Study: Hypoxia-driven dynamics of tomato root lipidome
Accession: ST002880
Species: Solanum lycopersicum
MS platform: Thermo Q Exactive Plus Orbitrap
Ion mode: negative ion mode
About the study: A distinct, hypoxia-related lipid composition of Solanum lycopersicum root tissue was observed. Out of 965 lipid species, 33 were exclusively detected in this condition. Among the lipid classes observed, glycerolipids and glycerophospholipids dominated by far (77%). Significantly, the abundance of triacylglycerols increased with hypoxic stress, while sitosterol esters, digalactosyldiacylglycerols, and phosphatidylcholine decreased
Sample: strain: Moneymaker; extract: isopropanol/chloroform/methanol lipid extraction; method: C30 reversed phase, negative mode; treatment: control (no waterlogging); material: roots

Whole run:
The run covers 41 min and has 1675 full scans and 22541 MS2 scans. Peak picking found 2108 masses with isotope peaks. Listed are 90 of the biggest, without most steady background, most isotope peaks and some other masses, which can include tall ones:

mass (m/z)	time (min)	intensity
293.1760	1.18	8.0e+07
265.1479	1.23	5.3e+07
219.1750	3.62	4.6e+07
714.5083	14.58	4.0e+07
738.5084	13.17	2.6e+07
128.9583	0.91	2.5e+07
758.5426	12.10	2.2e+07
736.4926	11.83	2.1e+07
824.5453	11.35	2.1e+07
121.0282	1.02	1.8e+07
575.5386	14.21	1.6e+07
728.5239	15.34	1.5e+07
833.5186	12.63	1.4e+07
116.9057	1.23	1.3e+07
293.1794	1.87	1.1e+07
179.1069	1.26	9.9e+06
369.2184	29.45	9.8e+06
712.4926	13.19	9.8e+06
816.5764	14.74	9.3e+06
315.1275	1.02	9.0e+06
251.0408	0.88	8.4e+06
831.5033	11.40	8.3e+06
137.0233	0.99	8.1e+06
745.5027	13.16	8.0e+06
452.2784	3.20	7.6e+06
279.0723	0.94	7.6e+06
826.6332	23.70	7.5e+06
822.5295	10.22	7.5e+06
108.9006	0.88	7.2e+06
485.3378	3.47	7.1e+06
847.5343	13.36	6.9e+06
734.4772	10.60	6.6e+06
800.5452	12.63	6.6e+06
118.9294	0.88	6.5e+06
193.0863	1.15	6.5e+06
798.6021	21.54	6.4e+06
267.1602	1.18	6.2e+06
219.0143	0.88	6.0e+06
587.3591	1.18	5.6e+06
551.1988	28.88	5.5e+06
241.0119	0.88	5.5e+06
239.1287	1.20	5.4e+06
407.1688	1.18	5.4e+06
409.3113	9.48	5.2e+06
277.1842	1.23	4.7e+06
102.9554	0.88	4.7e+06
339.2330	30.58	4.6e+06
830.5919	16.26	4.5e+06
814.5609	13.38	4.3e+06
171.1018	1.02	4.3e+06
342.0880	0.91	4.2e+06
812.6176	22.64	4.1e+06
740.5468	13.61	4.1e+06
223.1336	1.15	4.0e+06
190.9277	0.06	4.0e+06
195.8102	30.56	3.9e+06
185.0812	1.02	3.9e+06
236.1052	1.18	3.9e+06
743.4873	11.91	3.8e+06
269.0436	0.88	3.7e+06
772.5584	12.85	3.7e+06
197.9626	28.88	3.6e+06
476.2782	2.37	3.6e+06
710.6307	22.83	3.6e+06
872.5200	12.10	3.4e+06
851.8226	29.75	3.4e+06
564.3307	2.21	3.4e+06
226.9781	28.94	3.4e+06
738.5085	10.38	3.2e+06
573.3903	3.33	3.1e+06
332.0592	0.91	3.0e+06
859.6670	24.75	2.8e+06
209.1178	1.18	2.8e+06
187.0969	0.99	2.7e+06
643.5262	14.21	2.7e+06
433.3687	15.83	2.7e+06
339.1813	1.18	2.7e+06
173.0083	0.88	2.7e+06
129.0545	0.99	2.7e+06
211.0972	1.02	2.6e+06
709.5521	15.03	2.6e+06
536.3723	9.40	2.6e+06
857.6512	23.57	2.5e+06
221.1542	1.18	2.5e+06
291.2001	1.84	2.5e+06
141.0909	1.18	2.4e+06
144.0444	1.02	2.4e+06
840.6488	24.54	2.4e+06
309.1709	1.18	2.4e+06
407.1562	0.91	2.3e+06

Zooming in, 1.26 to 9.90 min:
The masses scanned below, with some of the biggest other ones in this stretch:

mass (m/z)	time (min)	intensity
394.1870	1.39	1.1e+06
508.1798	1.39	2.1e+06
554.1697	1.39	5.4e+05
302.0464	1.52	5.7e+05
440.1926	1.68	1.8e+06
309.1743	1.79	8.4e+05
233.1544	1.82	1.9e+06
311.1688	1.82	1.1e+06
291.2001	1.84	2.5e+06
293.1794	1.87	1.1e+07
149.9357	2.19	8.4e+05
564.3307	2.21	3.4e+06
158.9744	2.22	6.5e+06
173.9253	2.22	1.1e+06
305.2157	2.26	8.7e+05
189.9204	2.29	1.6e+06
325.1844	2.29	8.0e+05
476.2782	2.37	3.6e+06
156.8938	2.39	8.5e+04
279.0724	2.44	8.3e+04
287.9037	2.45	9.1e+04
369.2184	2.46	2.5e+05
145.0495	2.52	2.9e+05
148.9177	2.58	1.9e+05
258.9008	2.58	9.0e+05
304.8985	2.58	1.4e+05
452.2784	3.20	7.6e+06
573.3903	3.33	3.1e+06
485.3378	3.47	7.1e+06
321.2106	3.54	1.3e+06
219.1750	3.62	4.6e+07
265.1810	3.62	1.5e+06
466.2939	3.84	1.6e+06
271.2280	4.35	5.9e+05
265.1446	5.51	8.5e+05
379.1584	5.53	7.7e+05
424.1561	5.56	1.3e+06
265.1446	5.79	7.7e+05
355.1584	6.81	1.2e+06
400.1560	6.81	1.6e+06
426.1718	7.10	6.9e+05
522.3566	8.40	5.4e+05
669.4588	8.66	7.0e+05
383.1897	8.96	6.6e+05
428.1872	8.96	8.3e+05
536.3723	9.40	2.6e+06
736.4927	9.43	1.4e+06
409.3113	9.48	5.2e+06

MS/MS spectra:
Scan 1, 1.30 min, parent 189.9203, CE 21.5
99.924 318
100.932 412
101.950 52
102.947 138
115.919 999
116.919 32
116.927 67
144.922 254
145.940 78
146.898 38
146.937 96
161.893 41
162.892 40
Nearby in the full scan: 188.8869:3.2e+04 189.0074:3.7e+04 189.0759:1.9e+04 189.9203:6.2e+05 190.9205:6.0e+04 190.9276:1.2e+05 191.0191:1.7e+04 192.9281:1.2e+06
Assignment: Likely inorganic or metal-containing ion. (p = 0.80)

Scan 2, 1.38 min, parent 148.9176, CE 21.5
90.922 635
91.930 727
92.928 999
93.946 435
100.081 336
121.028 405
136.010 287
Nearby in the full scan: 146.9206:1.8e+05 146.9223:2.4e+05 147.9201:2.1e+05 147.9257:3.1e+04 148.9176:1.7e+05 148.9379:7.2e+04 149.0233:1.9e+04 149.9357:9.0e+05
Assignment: Likely inorganic or metal-containing ion. (p = 0.80)

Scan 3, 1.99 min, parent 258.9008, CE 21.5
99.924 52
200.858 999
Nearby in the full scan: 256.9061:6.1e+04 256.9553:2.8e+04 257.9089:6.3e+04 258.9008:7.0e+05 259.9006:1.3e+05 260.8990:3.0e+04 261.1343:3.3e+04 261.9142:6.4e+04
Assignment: Likely inorganic or metal-containing ion. A better scan would help confirm this. (p = 0.78)

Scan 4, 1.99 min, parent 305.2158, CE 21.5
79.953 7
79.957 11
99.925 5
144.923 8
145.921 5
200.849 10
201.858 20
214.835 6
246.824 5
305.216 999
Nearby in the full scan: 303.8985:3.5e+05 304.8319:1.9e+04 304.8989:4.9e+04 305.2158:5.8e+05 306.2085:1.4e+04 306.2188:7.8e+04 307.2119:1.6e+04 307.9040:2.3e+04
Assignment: Best ion formula, uncertain: C16H33O3S-.

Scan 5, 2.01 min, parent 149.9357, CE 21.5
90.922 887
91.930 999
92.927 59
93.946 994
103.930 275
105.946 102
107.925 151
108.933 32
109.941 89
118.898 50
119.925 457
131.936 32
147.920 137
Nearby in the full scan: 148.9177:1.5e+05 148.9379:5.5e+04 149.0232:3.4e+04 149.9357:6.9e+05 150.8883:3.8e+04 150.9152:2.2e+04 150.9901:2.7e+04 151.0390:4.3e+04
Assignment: Likely inorganic or metal-containing ion. (p = 0.80)

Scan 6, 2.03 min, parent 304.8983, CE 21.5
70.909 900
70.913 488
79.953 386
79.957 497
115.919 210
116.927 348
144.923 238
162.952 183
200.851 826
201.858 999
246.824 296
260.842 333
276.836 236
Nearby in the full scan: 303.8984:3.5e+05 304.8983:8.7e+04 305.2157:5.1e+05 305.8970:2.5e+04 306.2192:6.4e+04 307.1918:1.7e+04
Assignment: Likely inorganic or metal-containing ion. (p = 0.80) The spectrum may be mixed.

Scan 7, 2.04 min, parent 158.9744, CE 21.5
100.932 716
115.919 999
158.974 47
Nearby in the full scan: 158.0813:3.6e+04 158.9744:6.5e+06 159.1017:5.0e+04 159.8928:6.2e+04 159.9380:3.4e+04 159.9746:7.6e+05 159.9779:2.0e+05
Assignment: Likely inorganic or metal-containing ion. (p = 0.80)

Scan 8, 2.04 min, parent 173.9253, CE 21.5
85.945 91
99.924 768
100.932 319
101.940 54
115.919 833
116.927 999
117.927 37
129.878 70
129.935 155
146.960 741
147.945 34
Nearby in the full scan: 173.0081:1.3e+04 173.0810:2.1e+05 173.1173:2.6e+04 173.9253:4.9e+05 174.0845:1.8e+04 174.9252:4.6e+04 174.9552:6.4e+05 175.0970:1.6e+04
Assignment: Likely inorganic or metal-containing ion. (p = 0.80)

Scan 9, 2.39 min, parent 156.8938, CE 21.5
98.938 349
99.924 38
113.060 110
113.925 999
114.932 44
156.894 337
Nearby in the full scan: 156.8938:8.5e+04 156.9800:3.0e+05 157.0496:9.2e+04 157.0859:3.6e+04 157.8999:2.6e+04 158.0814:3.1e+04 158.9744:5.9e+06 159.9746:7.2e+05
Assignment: Likely inorganic or metal-containing ion. (p = 0.80) The spectrum may be mixed.

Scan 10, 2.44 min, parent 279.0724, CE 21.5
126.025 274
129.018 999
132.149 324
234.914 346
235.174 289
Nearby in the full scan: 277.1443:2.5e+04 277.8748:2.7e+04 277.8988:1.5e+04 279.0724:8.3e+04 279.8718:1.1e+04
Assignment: Ion formula C10H15O9-; adduct and structure open. A better scan would help confirm this.

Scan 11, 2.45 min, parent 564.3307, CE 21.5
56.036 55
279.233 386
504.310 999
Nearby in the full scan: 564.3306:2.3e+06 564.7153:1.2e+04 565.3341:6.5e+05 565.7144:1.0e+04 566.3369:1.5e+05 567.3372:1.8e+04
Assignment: C27H51NO9P-; most likely C26H50NO7P as [M+HCOO]-. No structure assigned. (p = 0.97). Class: Glycerophospholipids.
Annotated peaks:
- 279.233: C18H31O2-
- 504.310: C25H47NO7P- (C2H4O2 lost)

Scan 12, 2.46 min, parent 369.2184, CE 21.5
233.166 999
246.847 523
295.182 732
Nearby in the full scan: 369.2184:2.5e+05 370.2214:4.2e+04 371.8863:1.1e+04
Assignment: Best ion formula, uncertain: C22H29N2O3-. A better scan would help confirm this. (p = 0.87).
Annotated peaks:
- 233.166: C14H21N2O-
- 295.182: C19H23N2O- (C3H6O2 lost)

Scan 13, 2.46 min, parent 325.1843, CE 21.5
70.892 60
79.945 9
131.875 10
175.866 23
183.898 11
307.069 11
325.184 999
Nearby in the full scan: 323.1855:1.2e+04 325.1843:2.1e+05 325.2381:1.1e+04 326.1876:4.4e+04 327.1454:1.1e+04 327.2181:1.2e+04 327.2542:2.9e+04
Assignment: Ion formula C18H29O3S-; adduct and structure open. A better scan would help confirm this.

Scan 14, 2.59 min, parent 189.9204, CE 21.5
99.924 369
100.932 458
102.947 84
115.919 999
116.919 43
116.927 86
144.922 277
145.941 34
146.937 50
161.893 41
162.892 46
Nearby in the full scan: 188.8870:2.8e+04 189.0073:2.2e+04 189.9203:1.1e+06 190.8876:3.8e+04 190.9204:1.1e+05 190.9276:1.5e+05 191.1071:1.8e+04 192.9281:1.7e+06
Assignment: Likely inorganic or metal-containing ion. (p = 0.80)

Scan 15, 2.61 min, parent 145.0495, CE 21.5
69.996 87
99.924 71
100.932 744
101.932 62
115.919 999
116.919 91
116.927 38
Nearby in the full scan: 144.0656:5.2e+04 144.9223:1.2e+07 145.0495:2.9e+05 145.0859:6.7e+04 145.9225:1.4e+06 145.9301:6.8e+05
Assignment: Likely inorganic or metal-containing ion. (p = 0.80) The spectrum may be mixed.

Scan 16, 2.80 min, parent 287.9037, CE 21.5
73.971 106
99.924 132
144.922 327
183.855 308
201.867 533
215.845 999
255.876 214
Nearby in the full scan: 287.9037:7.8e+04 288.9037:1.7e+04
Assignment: Likely inorganic or metal-containing ion. (p = 0.80)

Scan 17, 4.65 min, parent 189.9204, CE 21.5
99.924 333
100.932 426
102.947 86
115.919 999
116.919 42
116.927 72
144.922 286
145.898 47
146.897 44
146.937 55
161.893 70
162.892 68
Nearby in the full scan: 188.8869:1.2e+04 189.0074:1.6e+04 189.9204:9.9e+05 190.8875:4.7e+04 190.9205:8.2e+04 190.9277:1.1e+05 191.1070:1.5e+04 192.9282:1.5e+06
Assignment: Likely inorganic or metal-containing ion. (p = 0.80)

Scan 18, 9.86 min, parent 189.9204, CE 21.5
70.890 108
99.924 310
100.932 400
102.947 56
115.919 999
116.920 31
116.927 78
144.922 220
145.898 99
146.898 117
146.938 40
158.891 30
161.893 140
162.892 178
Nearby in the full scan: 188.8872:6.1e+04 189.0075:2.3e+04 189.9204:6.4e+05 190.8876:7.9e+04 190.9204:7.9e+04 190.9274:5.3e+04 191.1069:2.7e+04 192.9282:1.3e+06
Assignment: Likely inorganic or metal-containing ion. (p = 0.80)

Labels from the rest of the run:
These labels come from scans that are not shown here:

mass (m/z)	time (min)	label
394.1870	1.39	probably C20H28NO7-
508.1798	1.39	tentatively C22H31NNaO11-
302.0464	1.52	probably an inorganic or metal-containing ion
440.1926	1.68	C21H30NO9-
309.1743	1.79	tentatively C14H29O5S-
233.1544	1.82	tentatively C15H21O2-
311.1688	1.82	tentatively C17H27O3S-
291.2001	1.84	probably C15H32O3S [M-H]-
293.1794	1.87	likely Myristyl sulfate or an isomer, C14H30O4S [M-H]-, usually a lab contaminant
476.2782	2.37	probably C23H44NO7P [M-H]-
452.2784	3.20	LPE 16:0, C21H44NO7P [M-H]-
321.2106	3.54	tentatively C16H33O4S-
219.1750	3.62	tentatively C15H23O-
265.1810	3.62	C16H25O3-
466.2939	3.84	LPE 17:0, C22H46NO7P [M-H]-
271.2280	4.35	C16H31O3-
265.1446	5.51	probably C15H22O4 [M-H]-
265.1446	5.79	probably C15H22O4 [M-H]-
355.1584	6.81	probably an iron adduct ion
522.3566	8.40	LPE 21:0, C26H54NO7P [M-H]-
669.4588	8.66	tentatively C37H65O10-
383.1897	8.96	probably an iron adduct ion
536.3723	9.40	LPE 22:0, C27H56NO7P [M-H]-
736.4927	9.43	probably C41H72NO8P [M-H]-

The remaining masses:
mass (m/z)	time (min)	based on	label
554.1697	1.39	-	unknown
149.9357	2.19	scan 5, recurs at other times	probably an inorganic or metal-containing ion (perhaps background, or a peak's tail)
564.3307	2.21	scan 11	probably C26H50NO7P [M+HCOO]-
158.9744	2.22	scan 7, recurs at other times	probably an inorganic or metal-containing ion (perhaps background, or a peak's tail)
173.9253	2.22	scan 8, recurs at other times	probably an inorganic or metal-containing ion (perhaps background, or a peak's tail)
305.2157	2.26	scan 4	tentatively C16H33O3S-
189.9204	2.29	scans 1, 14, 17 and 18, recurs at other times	probably an inorganic or metal-containing ion (perhaps background, or a peak's tail)
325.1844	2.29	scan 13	probably C18H29O3S-
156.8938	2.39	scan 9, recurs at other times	probably an inorganic or metal-containing ion (perhaps background, or a peak's tail)
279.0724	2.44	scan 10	probably C10H15O9-
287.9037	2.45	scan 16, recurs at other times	probably an inorganic or metal-containing ion (perhaps background, or a peak's tail)
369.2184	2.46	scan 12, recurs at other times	tentatively C22H29N2O3- (perhaps background, or a peak's tail)
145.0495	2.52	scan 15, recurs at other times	probably an inorganic or metal-containing ion (perhaps background, or a peak's tail)
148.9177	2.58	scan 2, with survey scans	probably an isotope peak of 146.9207
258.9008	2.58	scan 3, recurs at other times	probably an inorganic or metal-containing ion (perhaps background, or a peak's tail)
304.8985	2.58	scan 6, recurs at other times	probably an inorganic or metal-containing ion (perhaps background, or a peak's tail)
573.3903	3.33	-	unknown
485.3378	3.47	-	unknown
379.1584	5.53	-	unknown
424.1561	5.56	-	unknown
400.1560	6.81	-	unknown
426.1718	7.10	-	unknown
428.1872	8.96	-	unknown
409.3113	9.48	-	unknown